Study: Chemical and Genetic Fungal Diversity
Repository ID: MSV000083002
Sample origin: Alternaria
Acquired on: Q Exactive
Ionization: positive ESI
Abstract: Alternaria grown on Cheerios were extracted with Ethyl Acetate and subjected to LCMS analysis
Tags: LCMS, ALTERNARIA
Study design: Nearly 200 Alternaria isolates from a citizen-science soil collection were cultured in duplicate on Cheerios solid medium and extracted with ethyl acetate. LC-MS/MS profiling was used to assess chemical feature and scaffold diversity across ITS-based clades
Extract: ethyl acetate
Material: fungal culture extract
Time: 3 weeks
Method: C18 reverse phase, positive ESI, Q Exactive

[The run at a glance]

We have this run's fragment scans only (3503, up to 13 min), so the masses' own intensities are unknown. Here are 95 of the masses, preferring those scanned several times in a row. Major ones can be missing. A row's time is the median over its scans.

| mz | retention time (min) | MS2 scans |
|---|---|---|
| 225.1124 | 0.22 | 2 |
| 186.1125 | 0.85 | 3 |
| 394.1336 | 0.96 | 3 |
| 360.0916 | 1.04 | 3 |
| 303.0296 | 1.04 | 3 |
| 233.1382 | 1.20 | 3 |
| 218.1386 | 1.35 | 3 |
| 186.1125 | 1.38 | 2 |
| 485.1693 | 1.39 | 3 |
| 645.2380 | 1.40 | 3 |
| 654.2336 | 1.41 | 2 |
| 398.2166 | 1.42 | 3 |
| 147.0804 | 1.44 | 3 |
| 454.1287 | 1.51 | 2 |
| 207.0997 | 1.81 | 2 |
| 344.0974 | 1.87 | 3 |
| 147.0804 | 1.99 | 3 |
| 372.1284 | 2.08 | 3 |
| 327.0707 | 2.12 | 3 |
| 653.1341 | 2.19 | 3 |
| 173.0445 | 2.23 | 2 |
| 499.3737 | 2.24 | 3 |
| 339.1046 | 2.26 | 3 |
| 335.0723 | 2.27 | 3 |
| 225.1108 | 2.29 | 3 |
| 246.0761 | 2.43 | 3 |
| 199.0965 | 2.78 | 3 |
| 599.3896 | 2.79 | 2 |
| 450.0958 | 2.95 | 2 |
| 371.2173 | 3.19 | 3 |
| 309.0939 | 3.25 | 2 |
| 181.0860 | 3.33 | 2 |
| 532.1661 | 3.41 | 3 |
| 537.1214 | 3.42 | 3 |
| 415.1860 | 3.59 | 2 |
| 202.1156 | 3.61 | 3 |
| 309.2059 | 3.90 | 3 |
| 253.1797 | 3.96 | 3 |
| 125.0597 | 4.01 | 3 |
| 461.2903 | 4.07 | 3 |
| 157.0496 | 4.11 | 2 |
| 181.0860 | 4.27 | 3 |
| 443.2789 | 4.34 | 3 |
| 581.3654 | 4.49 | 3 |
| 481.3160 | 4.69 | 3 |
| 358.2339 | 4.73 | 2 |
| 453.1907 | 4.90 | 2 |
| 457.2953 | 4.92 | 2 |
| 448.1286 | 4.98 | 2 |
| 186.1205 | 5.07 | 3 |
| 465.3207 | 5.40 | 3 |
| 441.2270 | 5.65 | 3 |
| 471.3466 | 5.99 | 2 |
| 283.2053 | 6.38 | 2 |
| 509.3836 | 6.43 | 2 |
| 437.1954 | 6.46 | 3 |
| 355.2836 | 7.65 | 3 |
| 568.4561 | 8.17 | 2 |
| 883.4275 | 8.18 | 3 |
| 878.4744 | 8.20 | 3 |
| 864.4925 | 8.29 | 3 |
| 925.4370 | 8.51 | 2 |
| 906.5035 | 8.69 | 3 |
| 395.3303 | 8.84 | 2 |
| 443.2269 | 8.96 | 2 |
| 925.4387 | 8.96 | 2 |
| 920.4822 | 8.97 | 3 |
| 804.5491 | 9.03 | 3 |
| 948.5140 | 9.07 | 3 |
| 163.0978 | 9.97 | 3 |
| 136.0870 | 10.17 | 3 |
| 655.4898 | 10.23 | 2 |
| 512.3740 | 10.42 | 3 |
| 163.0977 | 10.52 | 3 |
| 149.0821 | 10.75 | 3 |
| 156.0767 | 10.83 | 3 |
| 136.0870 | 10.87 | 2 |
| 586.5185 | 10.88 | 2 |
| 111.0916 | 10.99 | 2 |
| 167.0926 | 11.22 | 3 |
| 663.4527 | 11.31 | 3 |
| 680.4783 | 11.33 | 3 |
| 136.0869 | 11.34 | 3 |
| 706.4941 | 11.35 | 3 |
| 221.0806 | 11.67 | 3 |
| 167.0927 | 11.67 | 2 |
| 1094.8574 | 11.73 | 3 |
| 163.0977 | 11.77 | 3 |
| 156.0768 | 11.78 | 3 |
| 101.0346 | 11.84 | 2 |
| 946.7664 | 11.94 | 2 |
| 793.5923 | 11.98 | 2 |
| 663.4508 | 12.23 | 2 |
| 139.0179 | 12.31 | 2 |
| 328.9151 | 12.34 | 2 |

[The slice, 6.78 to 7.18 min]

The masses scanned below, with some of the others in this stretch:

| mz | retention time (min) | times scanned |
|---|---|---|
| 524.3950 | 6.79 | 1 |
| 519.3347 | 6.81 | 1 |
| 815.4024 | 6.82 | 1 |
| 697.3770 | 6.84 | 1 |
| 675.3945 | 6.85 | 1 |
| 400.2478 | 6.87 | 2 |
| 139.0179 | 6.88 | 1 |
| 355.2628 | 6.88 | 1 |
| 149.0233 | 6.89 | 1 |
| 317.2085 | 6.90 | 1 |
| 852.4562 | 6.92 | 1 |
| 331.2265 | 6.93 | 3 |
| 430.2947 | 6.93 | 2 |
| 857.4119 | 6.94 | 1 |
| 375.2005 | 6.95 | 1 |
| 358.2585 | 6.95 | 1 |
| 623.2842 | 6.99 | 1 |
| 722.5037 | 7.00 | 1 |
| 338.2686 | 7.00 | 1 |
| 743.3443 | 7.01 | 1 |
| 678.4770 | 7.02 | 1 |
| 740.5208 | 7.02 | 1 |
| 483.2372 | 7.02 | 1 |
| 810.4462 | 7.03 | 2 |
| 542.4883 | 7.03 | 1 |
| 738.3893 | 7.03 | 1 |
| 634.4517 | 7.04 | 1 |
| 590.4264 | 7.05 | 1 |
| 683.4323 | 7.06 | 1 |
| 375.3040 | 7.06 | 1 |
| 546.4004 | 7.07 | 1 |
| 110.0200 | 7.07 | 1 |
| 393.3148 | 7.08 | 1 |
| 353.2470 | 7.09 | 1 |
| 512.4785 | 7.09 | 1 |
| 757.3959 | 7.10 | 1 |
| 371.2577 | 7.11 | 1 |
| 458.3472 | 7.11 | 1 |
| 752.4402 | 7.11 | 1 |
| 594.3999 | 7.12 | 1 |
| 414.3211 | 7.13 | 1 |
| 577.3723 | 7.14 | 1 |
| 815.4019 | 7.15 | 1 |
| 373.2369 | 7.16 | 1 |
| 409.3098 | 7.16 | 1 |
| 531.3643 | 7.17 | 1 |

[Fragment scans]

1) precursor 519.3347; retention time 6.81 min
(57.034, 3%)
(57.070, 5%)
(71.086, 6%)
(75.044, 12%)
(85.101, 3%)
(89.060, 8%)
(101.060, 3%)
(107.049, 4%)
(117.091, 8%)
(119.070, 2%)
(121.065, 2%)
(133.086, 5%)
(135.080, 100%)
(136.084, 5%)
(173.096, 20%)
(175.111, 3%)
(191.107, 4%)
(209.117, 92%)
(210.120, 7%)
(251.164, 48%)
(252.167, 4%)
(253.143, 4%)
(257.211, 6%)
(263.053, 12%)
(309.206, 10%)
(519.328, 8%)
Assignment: Fragments with one fitting formula: 135.080 C9H11O+, 117.091 C6H13O2+, 89.060 C4H9O2+, 75.044 C3H7O2+, 71.086 C5H11+, 57.070 C4H9+.

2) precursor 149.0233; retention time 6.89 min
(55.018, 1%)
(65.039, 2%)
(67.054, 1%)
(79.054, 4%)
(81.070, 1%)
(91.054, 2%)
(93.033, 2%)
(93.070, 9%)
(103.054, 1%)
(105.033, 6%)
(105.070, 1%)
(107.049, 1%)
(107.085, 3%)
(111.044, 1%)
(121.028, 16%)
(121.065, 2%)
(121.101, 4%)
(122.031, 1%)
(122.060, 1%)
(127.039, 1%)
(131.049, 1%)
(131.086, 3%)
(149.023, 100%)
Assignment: Composition C8H5O3+; not identified further.
Fragment ions: m/z 65.039 C5H5+ (loss of C3O3) | m/z 93.033 C6H5O+ (loss of C2O2) | m/z 105.033 C7H5O+ (loss of CO2) | m/z 121.028 C7H5O2+ (loss of CO) | m/z 149.023 precursor

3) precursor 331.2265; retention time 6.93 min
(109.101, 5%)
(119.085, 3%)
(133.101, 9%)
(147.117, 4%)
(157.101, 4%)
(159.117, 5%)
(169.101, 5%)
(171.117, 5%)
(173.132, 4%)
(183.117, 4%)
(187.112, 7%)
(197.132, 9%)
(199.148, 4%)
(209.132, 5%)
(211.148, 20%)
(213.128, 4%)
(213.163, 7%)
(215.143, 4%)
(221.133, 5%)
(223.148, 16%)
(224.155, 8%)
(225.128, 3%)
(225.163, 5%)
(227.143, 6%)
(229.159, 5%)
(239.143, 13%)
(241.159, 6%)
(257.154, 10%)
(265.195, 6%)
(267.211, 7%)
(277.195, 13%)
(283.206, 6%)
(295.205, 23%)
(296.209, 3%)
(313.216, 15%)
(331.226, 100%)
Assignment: C21H31O3+; most likely C21H30O3 as [M+H]+. No structure assigned.
Fragment ions: m/z 109.101 C8H13+ | m/z 119.085 C9H11+ | m/z 133.101 C10H13+ (loss of C11H18O3) | m/z 147.117 C11H15+ (loss of C10H16O3) | m/z 157.101 C12H13+ (loss of C9H18O3) | m/z 159.117 C12H15+ (loss of C9H16O3) | m/z 169.101 C13H13+ (loss of C8H18O3) | m/z 171.117 C13H15+ (loss of C8H16O3) | m/z 173.132 C13H17+ (loss of C8H14O3) | m/z 183.117 C14H15+ (loss of C7H16O3) | m/z 187.112 C13H15O+ (loss of C8H16O2) | m/z 197.132 C15H17+ (loss of C6H14O3) | m/z 199.148 C15H19+ (loss of C6H12O3) | m/z 211.148 C16H19+ (loss of C5H12O3) | m/z 213.128 C15H17O+ (loss of C6H14O2) | m/z 213.163 C16H21+ (loss of C5H10O3) | m/z 215.143 C15H19O+ (loss of C6H12O2) | m/z 224.155 C17H20+• | m/z 225.163 C17H21+ (loss of C4H10O3) | m/z 227.143 C16H19O+ (loss of C5H12O2) | m/z 229.159 C16H21O+ (loss of C5H10O2) | m/z 241.159 C17H21O+ (loss of C4H10O2) | m/z 257.154 C17H21O2+ (loss of C4H10O) | m/z 265.195 C20H25+ | m/z 267.211 C20H27+ (loss of CH2O2 + H2O) | m/z 277.195 C21H25+ (loss of 3 H2O) | m/z 283.206 C20H27O+ (loss of CH4O2) | m/z 295.205 C21H27O+ (loss of 2 H2O) | m/z 313.216 C21H29O2+ (loss of H2O) | m/z 331.226 precursor

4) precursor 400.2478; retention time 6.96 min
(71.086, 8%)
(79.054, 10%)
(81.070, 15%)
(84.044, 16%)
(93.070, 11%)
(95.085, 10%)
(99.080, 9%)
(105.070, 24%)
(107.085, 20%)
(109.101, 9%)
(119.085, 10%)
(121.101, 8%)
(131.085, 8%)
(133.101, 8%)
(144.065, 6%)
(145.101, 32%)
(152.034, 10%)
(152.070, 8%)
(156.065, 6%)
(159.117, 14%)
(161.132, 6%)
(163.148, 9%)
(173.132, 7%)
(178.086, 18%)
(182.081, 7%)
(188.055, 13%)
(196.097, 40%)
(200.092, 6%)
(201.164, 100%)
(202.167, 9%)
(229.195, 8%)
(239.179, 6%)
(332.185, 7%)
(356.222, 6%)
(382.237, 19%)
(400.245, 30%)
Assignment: Tentative: Altersetin (C24H33NO4, [M+H]+), CC=CC=CC1C=CC2CC(C)CCC2C1(C)C(O)=C1C(=O)C(C(C)O)N=C1O, or a close isomer. Alternative with the same formula: CC=CC=CC1C=CC2CC(C)CCC2C1(C)C(=O)c1c(O)[nH]c(C(C)O)c1O.
Fragment ions: m/z 79.054 C6H7+ | m/z 81.070 C6H9+ | m/z 84.044 C4H6NO+ | m/z 93.070 C7H9+ | m/z 95.085 C7H11+ | m/z 105.070 C8H9+ | m/z 107.085 C8H11+ | m/z 109.101 C8H13+ | m/z 119.085 C9H11+ | m/z 131.085 C10H11+ | m/z 133.101 C10H13+ | m/z 145.101 C11H13+ | m/z 152.034 C7H6NO3+ | m/z 152.070 C8H10NO2+ | m/z 156.065 C7H10NO3+ | m/z 159.117 C12H15+ | m/z 161.132 C12H17+ | m/z 163.148 C12H19+ | m/z 173.132 C13H17+ | m/z 178.086 C10H12NO2+ | m/z 182.081 C9H12NO3+ | m/z 196.097 C10H14NO3+ | m/z 201.164 C15H21+ (loss of C9H13NO4) | m/z 332.185 C19H26NO4+ (loss of C5H8) | m/z 382.237 C24H32NO3+ (loss of H2O) | m/z 400.245 precursor

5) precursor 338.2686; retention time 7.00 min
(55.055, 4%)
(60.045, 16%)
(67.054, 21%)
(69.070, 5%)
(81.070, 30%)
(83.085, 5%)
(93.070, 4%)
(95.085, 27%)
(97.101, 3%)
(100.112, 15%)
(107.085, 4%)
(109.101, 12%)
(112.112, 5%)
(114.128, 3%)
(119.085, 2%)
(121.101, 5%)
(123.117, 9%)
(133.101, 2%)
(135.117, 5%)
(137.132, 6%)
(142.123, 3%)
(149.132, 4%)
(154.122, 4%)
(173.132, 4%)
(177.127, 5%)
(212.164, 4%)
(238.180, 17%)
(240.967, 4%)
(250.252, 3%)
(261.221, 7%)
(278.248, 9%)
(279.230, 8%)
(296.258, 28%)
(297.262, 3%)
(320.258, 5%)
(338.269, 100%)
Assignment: Composition C20H36NO3+; not identified further.
Fragment ions: m/z 55.055 C4H7+ | m/z 60.045 C2H6NO+ | m/z 67.054 C5H7+ | m/z 69.070 C5H9+ | m/z 81.070 C6H9+ | m/z 83.085 C6H11+ | m/z 93.070 C7H9+ | m/z 95.085 C7H11+ | m/z 97.101 C7H13+ | m/z 100.112 C6H14N+ | m/z 107.085 C8H11+ | m/z 109.101 C8H13+ | m/z 112.112 C7H14N+ | m/z 114.128 C7H16N+ | m/z 119.085 C9H11+ | m/z 123.117 C9H15+ | m/z 133.101 C10H13+ | m/z 135.117 C10H15+ | m/z 137.132 C10H17+ | m/z 142.123 C8H16NO+ (loss of C12H20O2) | m/z 149.132 C11H17+ (loss of C9H19NO3) | m/z 154.122 C9H16NO+ (loss of C11H20O2) | m/z 173.132 C13H17+ | m/z 177.127 C12H17O+ (loss of C8H19NO2) | m/z 212.164 C12H22NO2+ (loss of C8H14O) | m/z 238.180 C14H24NO2+ (loss of C6H12O) | m/z 250.252 C17H32N+ (loss of C3H4O3) | m/z 261.221 C18H29O+ (loss of C2H7NO2) | m/z 278.248 C18H32NO+ (loss of C2H4O2) | m/z 296.258 C18H34NO2+ (loss of C2H2O) | m/z 320.258 C20H34NO2+ (loss of H2O) | m/z 338.269 precursor

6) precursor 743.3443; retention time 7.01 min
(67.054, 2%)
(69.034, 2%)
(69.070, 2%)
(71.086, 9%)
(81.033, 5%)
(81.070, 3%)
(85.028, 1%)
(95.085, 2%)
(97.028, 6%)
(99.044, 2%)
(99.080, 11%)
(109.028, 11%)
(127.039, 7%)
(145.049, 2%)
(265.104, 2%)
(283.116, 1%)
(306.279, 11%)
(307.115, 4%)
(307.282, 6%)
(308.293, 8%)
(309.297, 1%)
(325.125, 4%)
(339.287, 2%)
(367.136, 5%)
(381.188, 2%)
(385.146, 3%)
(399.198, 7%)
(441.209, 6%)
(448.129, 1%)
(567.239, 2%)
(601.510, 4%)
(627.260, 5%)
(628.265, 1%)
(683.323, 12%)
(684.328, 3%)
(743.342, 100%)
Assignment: C34H56NaO16+; most likely C34H56O16 as [M+Na]+. No structure assigned.
Fragment ions: m/z 67.054 C5H7+ | m/z 69.034 C4H5O+ | m/z 69.070 C5H9+ | m/z 71.086 C5H11+ | m/z 81.033 C5H5O+ | m/z 81.070 C6H9+ | m/z 85.028 C4H5O2+ | m/z 95.085 C7H11+ | m/z 97.028 C5H5O2+ | m/z 99.044 C5H7O2+ | m/z 99.080 C6H11O+ | m/z 109.028 C6H5O2+ | m/z 127.039 C6H7O3+ | m/z 145.049 C6H9O4+ | m/z 265.104 C12H18NaO5+ | m/z 283.116 C12H20NaO6+ | m/z 307.115 C14H20NaO6+ | m/z 325.125 C14H22NaO7+ | m/z 339.287 C19H40NaO3+ | m/z 367.136 C16H24NaO8+ | m/z 381.188 C18H30NaO7+ | m/z 385.146 C16H26NaO9+ | m/z 399.198 C18H32NaO8+ | m/z 441.209 C20H34NaO9+ | m/z 567.239 C26H40NaO12+ (loss of C8H16O4) | m/z 627.260 C28H44NaO14+ (loss of C6H12O2) | m/z 683.323 C32H52NaO14+ (loss of C2H4O2) | m/z 743.342 precursor

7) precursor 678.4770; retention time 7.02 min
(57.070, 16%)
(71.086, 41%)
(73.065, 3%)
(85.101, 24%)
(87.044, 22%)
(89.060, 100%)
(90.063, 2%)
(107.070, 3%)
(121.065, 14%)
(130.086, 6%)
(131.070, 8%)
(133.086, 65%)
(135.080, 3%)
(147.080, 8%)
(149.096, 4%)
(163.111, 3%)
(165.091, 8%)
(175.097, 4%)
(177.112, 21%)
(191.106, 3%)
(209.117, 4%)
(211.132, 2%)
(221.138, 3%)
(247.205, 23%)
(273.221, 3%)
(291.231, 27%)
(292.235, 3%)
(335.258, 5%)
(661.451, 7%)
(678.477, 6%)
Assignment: Composition C35H68NO11+; not identified further.
Fragment ions: m/z 57.070 C4H9+ | m/z 71.086 C5H11+ | m/z 85.101 C6H13+ | m/z 87.044 C4H7O2+ | m/z 89.060 C4H9O2+ | m/z 121.065 C8H9O+ | m/z 131.070 C6H11O3+ | m/z 133.086 C6H13O3+ | m/z 147.080 C10H11O+ | m/z 149.096 C10H13O+ | m/z 165.091 C10H13O2+ | m/z 175.097 C8H15O4+ | m/z 177.112 C8H17O4+ | m/z 247.205 C17H27O+ | m/z 291.231 C19H31O2+ | m/z 335.258 C21H35O3+ | m/z 661.451 C35H65O11+ (loss of NH3) | m/z 678.477 precursor

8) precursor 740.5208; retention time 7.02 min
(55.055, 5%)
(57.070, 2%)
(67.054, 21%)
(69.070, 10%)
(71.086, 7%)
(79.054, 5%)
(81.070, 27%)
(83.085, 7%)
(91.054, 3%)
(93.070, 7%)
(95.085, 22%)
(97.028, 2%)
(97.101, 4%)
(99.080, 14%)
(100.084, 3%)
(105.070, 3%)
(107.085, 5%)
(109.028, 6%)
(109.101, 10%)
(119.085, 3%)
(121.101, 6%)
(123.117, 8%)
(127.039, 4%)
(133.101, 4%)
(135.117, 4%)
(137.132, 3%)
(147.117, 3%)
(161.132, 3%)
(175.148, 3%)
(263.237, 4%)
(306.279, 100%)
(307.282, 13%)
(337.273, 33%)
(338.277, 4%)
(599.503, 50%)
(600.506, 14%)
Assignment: PE 36:4, C41H74NO8P, [M+H]+; phosphatidylethanolamine by its class-specific fragments.
Fragment ions: m/z 55.055 C4H7+ | m/z 67.054 C5H7+ | m/z 69.070 C5H9+ | m/z 71.086 C5H11+ | m/z 79.054 C6H7+ | m/z 81.070 C6H9+ | m/z 83.085 C6H11+ | m/z 93.070 C7H9+ | m/z 95.085 C7H11+ | m/z 97.101 C7H13+ | m/z 99.080 C6H11O+ | m/z 107.085 C8H11+ | m/z 109.028 C6H5O2+ | m/z 109.101 C8H13+ | m/z 123.117 C9H15+ | m/z 133.101 C10H13+ | m/z 135.117 C10H15+ | m/z 263.237 C18H31O+ | m/z 306.279 C20H36NO+ | m/z 337.273 C21H37O3+ | m/z 599.503 C39H67O4+ (loss of C2H8NO4P)

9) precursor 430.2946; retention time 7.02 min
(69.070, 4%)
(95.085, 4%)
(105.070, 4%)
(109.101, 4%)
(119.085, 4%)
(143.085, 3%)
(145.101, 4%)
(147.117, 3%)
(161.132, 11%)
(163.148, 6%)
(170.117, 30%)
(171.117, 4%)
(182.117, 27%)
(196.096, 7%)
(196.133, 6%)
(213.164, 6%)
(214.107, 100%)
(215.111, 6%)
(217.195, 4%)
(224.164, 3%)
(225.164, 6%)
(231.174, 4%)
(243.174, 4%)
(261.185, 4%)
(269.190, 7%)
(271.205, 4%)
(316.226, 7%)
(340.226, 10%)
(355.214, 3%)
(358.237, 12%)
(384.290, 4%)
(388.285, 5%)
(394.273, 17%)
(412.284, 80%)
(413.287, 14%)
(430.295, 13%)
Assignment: Level 2: C26H39NO4 | [M+H]+ | CCC(C)c1c(O)c(C(=O)C2C3C(C)CC(C)CC3C=CC2C2(C)OC2C)c(O)n1C.
Fragment ions: m/z 69.070 C5H9+ | m/z 95.085 C7H11+ | m/z 105.070 C8H9+ | m/z 109.101 C8H13+ | m/z 119.085 C9H11+ | m/z 143.085 C11H11+ | m/z 145.101 C11H13+ | m/z 147.117 C11H15+ | m/z 161.132 C12H17+ | m/z 163.148 C12H19+ | m/z 170.117 C9H16NO2+ from *c1c(O)c(C(C)CC)n(C)c1O | m/z 171.117 C13H15+ | m/z 182.117 C10H16NO2+ | m/z 196.096 C10H14NO3+ from *C(=O)c1c(O)c(C(C)CC)n(C)c1O | m/z 196.133 C11H18NO2+ | m/z 213.164 C16H21+ | m/z 214.107 C10H16NO4+ | m/z 217.195 C16H25+ | m/z 224.164 C13H22NO2+ | m/z 225.164 C17H21+ | m/z 231.174 C16H23O+ (loss of C10H17NO3) | m/z 243.174 C17H23O+ (loss of C9H17NO3) | m/z 261.185 C17H25O2+ from *C(=O)C1C2C(C)CC(C)CC2C=CC1C1(C)OC1C | m/z 316.226 C20H30NO2+ (loss of C6H10O2) | m/z 340.226 C22H30NO2+ (loss of C4H10O2) | m/z 358.237 C22H32NO3+ from *C1C=CC2CC(C)CC(C)C2C1C(=O)c1c(O)c(C(C)CC)n(C)c1O | m/z 384.290 C25H38NO2+ (loss of CH2O2) | m/z 388.285 C24H38NO3+ (loss of C2H2O) | m/z 394.273 C26H36NO2+ (loss of 2 H2O) | m/z 412.284 C26H38NO3+ (loss of H2O) | m/z 430.295 precursor

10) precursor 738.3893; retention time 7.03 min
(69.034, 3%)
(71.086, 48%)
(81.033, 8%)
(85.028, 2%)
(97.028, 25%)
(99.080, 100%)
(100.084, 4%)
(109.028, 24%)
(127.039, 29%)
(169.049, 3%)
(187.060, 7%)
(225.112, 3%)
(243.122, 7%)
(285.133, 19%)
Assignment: Elutes with scan 6, and the two masses fit one molecule, C34H56O16, as [M+Na]+ there and [M+NH4]+ here. So this ion is probably C34H60NO16+.
Fragment ions: m/z 71.086 C5H11+ | m/z 81.033 C5H5O+ | m/z 97.028 C5H5O2+ | m/z 99.080 C6H11O+ | m/z 109.028 C6H5O2+ | m/z 127.039 C6H7O3+ | m/z 187.060 C8H11O5+ | m/z 243.122 C12H19O5+ | m/z 285.133 C14H21O6+

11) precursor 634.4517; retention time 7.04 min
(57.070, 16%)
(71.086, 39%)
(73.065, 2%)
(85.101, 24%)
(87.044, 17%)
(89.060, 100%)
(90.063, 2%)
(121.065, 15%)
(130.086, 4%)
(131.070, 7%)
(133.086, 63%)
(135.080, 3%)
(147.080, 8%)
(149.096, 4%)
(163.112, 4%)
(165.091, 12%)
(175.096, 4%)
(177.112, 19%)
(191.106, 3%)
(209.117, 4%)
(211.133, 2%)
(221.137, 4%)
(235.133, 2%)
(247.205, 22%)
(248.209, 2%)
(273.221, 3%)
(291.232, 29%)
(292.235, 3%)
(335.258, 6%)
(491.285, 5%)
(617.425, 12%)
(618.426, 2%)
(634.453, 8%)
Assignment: C33H60O10, seen as [M+NH4]+. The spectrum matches Nonoxynol-9, CCCCCCCCCc1ccc(OCCOCCOCCOCCOCCOCCOCCOCCOCCO)cc1 (MSI level 2).
Fragment ions: m/z 57.070 C4H9+ from *CCCC | m/z 71.086 C5H11+ from *CCCCC | m/z 85.101 C6H13+ from *CCCCCC | m/z 87.044 C4H7O2+ | m/z 89.060 C4H9O2+ from *CCOCCO | m/z 121.065 C8H9O+ | m/z 131.070 C6H11O3+ | m/z 133.086 C6H13O3+ from *CCOCCOCCO | m/z 135.080 C9H11O+ | m/z 147.080 C10H11O+ | m/z 149.096 C10H13O+ | m/z 163.112 C11H15O+ | m/z 165.091 C10H13O2+ | m/z 175.096 C8H15O4+ | m/z 177.112 C8H17O4+ from *CCOCCOCCOCCO | m/z 191.106 C12H15O2+ | m/z 209.117 C12H17O3+ | m/z 211.133 C12H19O3+ | m/z 221.137 C10H21O5+ from *CCOCCOCCOCCOCCO | m/z 247.205 C17H27O+ from *CCOc1ccc(CCCCCCCCC)cc1 | m/z 273.221 C19H29O+ | m/z 291.232 C19H31O2+ from *CCOCCOc1ccc(CCCCCCCCC)cc1 | m/z 335.258 C21H35O3+ from *CCOCCOCCOc1ccc(CCCCCCCCC)cc1 | m/z 491.285 C24H43O10+ from *c1ccc(OCCOCCOCCOCCOCCOCCOCCOCCOCCO)cc1 | m/z 617.425 C33H61O10+ (loss of NH3) | m/z 634.453 precursor

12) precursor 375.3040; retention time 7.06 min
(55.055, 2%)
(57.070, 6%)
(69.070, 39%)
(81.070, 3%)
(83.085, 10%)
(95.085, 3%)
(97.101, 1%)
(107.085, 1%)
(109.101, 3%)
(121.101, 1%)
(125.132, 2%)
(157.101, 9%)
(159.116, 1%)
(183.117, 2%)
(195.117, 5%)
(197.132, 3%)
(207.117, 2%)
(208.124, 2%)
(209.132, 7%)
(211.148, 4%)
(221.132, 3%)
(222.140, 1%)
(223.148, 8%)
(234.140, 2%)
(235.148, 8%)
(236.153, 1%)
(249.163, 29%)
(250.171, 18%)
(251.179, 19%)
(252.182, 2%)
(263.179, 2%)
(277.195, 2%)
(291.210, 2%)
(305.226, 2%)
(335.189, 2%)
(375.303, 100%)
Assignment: Composition C28H39+; not identified further.
Fragment ions: m/z 55.055 C4H7+ | m/z 57.070 C4H9+ | m/z 69.070 C5H9+ | m/z 81.070 C6H9+ | m/z 83.085 C6H11+ | m/z 95.085 C7H11+ | m/z 109.101 C8H13+ | m/z 157.101 C12H13+ | m/z 183.117 C14H15+ (loss of C14H24) | m/z 195.117 C15H15+ (loss of C13H24) | m/z 197.132 C15H17+ (loss of C13H22) | m/z 207.117 C16H15+ (loss of C12H24) | m/z 209.132 C16H17+ (loss of C12H22) | m/z 211.148 C16H19+ (loss of C12H20) | m/z 221.132 C17H17+ (loss of C11H22) | m/z 223.148 C17H19+ (loss of C11H20) | m/z 235.148 C18H19+ (loss of C10H20) | m/z 249.163 C19H21+ (loss of C9H18) | m/z 250.171 C19H22+• | m/z 251.179 C19H23+ (loss of C9H16) | m/z 263.179 C20H23+ (loss of C8H16) | m/z 277.195 C21H25+ (loss of C7H14) | m/z 291.210 C22H27+ (loss of C6H12) | m/z 305.226 C23H29+ (loss of C5H10) | m/z 375.303 precursor

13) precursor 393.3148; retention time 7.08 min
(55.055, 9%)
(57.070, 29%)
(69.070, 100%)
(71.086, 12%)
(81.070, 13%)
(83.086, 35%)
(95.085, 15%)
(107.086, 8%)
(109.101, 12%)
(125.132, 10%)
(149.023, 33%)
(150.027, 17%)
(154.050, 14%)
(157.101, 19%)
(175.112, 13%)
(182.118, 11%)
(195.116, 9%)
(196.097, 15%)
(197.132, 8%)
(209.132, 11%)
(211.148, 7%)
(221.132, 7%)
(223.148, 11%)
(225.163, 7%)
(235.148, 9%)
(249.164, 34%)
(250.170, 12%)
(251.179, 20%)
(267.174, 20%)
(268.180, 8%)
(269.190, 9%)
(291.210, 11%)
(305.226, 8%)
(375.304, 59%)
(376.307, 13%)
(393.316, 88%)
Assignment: Composition C28H41O+; not identified further.
Fragment ions: m/z 55.055 C4H7+ | m/z 57.070 C4H9+ | m/z 69.070 C5H9+ | m/z 71.086 C5H11+ | m/z 81.070 C6H9+ | m/z 83.086 C6H11+ | m/z 95.085 C7H11+ | m/z 107.086 C8H11+ | m/z 109.101 C8H13+ | m/z 125.132 C9H17+ | m/z 157.101 C12H13+ | m/z 175.112 C12H15O+ | m/z 195.116 C15H15+ (loss of C13H26O) | m/z 197.132 C15H17+ (loss of C13H24O) | m/z 209.132 C16H17+ (loss of C12H24O) | m/z 211.148 C16H19+ (loss of C12H22O) | m/z 221.132 C17H17+ (loss of C11H24O) | m/z 223.148 C17H19+ (loss of C11H22O) | m/z 225.163 C17H21+ (loss of C11H20O) | m/z 235.148 C18H19+ (loss of C10H22O) | m/z 249.164 C19H21+ (loss of C9H20O) | m/z 251.179 C19H23+ (loss of C9H18O) | m/z 267.174 C19H23O+ (loss of C9H18) | m/z 269.190 C19H25O+ (loss of C9H16) | m/z 291.210 C22H27+ (loss of C6H14O) | m/z 305.226 C23H29+ (loss of C5H12O) | m/z 375.304 C28H39+ (loss of H2O) | m/z 393.316 precursor

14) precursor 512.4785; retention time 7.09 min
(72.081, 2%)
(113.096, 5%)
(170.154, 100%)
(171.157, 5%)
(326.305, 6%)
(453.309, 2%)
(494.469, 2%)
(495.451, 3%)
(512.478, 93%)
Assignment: Tentative composition C30H62N3O3+.
Fragment ions: m/z 113.096 C7H13O+ | m/z 170.154 C10H20NO+ | m/z 326.305 C20H40NO2+ (loss of C10H22N2O) | m/z 512.478 precursor

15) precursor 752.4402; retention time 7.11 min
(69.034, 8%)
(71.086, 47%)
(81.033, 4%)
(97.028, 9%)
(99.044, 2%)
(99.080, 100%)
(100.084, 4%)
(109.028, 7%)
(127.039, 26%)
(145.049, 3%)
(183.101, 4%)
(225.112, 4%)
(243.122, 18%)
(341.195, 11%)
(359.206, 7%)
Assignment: Tentative composition C36H66NO15+.
Fragment ions: m/z 69.034 C4H5O+ | m/z 71.086 C5H11+ | m/z 81.033 C5H5O+ | m/z 97.028 C5H5O2+ | m/z 99.080 C6H11O+ | m/z 109.028 C6H5O2+ | m/z 127.039 C6H7O3+ | m/z 183.101 C10H15O3+ | m/z 243.122 C12H19O5+ | m/z 341.195 C18H29O6+ | m/z 359.206 C18H31O7+

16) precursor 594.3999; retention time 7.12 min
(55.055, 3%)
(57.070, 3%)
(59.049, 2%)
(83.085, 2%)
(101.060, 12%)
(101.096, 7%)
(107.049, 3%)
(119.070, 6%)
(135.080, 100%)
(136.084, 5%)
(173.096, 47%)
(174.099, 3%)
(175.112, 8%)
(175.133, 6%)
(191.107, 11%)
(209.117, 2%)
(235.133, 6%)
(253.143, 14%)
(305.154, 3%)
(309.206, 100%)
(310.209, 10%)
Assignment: C33H56NO8+; most likely C33H52O8 as [M+NH4]+. No structure assigned.
Ranked candidates for C33H52O8 [M+NH4]+: CCCCOCCOCC(O)COc1ccc(C(C)(C)c2ccc(OCC(O)COCCOCCCC)cc2)cc1 (in silico): 0.21 | not listed: 0.79
Fragment ions: m/z 101.060 C5H9O2+ | m/z 101.096 C6H13O+ | m/z 119.070 C5H11O3+ | m/z 135.080 C9H11O+ | m/z 173.096 C12H13O+ | m/z 175.112 C12H15O+ | m/z 175.133 C9H19O3+ | m/z 191.107 C12H15O2+ | m/z 235.133 C14H19O3+ | m/z 253.143 C14H21O4+ | m/z 309.206 C18H29O4+

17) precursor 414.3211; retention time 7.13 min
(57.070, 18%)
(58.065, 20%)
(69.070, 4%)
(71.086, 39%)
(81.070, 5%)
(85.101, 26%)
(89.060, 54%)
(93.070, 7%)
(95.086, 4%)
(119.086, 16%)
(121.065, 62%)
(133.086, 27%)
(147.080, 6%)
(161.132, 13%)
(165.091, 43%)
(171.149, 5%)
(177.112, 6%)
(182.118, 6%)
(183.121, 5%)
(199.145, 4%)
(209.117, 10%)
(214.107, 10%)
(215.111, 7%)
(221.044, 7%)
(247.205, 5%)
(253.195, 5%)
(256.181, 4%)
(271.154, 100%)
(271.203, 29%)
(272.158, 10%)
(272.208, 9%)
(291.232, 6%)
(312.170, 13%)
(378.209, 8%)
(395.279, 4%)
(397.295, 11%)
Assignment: Tentatively nonoxynol 4, CCCCCCCCCc1ccc(OCCOCCOCCOCCO)cc1 or a related isomer (C23H40O5, [M+NH4]+).
Fragment ions: m/z 57.070 C4H9+ | m/z 69.070 C5H9+ | m/z 71.086 C5H11+ | m/z 81.070 C6H9+ | m/z 85.101 C6H13+ | m/z 93.070 C7H9+ | m/z 95.086 C7H11+ | m/z 119.086 C9H11+ | m/z 121.065 C8H9O+ | m/z 147.080 C10H11O+ | m/z 161.132 C12H17+ | m/z 165.091 C10H13O2+ | m/z 182.118 C10H16NO2+ | m/z 209.117 C12H17O3+ | m/z 214.107 C10H16NO4+ | m/z 271.154 C14H23O5+ (loss of C9H21N) | m/z 397.295 C23H41O5+ (loss of NH3)

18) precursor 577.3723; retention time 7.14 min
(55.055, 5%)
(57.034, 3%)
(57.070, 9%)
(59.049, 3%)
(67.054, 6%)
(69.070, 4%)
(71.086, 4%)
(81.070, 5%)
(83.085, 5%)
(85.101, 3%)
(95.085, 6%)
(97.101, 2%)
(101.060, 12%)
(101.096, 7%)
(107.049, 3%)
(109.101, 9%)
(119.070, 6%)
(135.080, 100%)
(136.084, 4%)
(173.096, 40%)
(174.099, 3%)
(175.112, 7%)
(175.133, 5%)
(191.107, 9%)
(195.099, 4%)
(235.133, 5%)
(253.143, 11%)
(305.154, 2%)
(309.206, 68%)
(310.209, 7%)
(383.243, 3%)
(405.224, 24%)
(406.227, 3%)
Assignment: Comes out with scan 16, and together they fit one molecule, C33H52O8, as [M+NH4]+ there and [M+H]+ here. That would make the ion C33H53O8+.
Ranked candidates for C33H52O8 [M+H]+: CCCCOCCOCC(O)COc1ccc(C(C)(C)c2ccc(OCC(O)COCCOCCCC)cc2)cc1 (in silico): 0.17 | not listed: 0.83
Fragment ions: m/z 55.055 C4H7+ | m/z 57.070 C4H9+ | m/z 67.054 C5H7+ | m/z 71.086 C5H11+ | m/z 81.070 C6H9+ | m/z 83.085 C6H11+ | m/z 95.085 C7H11+ | m/z 101.060 C5H9O2+ | m/z 101.096 C6H13O+ | m/z 109.101 C8H13+ | m/z 119.070 C5H11O3+ | m/z 135.080 C9H11O+ | m/z 173.096 C12H13O+ | m/z 175.112 C12H15O+ | m/z 175.133 C9H19O3+ | m/z 191.107 C12H15O2+ | m/z 235.133 C14H19O3+ | m/z 253.143 C14H21O4+ | m/z 309.206 C18H29O4+

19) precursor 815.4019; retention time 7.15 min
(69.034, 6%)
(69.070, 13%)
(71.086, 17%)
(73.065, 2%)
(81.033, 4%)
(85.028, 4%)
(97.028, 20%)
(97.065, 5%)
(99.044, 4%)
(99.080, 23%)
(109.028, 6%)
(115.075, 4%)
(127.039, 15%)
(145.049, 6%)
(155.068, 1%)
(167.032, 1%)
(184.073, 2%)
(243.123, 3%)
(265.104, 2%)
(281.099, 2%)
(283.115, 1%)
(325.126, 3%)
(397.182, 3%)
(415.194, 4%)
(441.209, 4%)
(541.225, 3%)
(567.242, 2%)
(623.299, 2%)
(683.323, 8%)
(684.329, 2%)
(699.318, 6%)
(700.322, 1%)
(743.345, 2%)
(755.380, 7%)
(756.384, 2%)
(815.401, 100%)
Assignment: C38H64NaO17+; most likely C38H64O17 as [M+Na]+. No structure assigned. This ion alone may not settle the call.
Fragment ions: m/z 69.034 C4H5O+ | m/z 69.070 C5H9+ | m/z 71.086 C5H11+ | m/z 73.065 C4H9O+ | m/z 81.033 C5H5O+ | m/z 85.028 C4H5O2+ | m/z 97.028 C5H5O2+ | m/z 97.065 C6H9O+ | m/z 99.044 C5H7O2+ | m/z 99.080 C6H11O+ | m/z 109.028 C6H5O2+ | m/z 115.075 C6H11O2+ | m/z 127.039 C6H7O3+ | m/z 145.049 C6H9O4+ | m/z 155.068 C6H12NaO3+ | m/z 167.032 C6H8NaO4+ | m/z 243.123 C12H19O5+ | m/z 265.104 C12H18NaO5+ | m/z 281.099 C12H18NaO6+ | m/z 283.115 C12H20NaO6+ | m/z 325.126 C14H22NaO7+ | m/z 397.182 C18H30NaO8+ | m/z 415.194 C18H32NaO9+ | m/z 441.209 C20H34NaO9+ | m/z 541.225 C24H38NaO12+ | m/z 567.242 C26H40NaO12+ | m/z 683.323 C32H52NaO14+ (loss of C6H12O3) | m/z 699.318 C32H52NaO15+ (loss of C6H12O2) | m/z 743.345 C34H56NaO16+ (loss of C4H8O) | m/z 755.380 C36H60NaO15+ (loss of C2H4O2) | m/z 815.401 precursor

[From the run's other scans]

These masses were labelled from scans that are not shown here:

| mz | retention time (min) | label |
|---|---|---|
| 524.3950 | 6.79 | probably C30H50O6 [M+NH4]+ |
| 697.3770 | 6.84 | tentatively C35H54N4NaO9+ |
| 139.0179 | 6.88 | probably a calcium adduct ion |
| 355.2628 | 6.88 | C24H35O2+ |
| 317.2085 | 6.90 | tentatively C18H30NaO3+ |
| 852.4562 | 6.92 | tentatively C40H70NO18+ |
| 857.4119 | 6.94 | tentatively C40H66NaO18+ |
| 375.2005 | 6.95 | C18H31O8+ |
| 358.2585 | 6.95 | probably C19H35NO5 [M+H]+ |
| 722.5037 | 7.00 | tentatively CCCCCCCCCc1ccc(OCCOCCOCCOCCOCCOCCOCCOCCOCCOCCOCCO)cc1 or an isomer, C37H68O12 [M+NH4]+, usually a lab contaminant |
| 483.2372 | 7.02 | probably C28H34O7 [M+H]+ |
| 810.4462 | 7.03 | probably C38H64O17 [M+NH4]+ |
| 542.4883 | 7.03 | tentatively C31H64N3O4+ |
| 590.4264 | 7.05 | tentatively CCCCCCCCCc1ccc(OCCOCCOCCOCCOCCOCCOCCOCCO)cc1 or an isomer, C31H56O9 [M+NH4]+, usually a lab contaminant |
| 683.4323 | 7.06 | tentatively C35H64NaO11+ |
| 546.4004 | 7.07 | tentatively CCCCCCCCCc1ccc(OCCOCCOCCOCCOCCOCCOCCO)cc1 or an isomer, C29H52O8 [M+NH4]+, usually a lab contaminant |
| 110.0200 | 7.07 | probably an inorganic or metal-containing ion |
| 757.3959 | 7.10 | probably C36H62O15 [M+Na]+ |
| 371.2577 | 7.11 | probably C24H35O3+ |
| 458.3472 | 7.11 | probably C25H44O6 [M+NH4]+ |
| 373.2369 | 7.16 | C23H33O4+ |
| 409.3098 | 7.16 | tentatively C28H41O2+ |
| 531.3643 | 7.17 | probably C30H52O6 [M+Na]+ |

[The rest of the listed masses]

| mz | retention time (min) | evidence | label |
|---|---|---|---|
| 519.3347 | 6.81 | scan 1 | unlabelled |
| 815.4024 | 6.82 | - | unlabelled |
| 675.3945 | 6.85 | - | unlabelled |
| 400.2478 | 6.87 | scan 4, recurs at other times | tentatively Altersetin or an isomer, C24H33NO4 [M+H]+ (perhaps background, or a peak's tail) |
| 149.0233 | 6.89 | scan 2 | C8H5O3+ |
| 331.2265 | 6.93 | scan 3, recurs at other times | probably C21H30O3 [M+H]+ (perhaps background, or a peak's tail) |
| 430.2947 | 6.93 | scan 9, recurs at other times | putatively CCC(C)c1c(O)c(C(=O)C2C3C(C)CC(C)CC3C=CC2C2(C)OC2C)c(O)n1C, C26H39NO4 [M+H]+ (perhaps background, or a peak's tail) |
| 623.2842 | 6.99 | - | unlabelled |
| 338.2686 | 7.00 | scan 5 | C20H36NO3+ |
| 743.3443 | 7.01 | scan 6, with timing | probably [M+Na]+ of the molecule that gives 738.3893 (C34H56O16) |
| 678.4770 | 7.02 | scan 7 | C35H68NO11+ |
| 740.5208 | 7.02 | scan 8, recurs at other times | PE 36:4, C41H74NO8P [M+H]+ (perhaps background, or a peak's tail) |
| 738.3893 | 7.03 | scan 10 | probably C34H56O16 [M+NH4]+ |
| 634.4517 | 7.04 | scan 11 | putatively Nonoxynol-9, C33H60O10 [M+NH4]+, usually a lab contaminant |
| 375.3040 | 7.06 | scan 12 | C28H39+ |
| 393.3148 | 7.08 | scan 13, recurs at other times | C28H41O+ (perhaps background, or a peak's tail) |
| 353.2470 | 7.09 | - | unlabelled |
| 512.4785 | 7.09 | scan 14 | tentatively C30H62N3O3+ |
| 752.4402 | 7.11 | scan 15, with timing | probably [M+NH4]+ of the molecule that gives 757.3959 (C36H62O15) |
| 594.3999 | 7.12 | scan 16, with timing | probably [M+NH4]+ of the molecule that gives 577.3723 (C33H52O8) |
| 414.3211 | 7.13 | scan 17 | tentatively nonoxynol 4 or an isomer, C23H40O5 [M+NH4]+, usually a lab contaminant |
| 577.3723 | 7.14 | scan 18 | probably C33H52O8 [M+H]+ |
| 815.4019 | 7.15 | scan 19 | probably C38H64O17 [M+Na]+ |

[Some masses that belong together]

- At 7.03 min, 2 masses probably come from one molecule, C34H56O16: 738.3893 [M+NH4]+ and 743.3443 [M+Na]+.
- At 7.10 min, 2 masses probably come from one molecule, C36H62O15: 757.3959 [M+Na]+ and 752.4402 [M+NH4]+.
- At 7.14 min, 2 masses probably come from one molecule, C33H52O8: 577.3723 [M+H]+ and 594.3999 [M+NH4]+.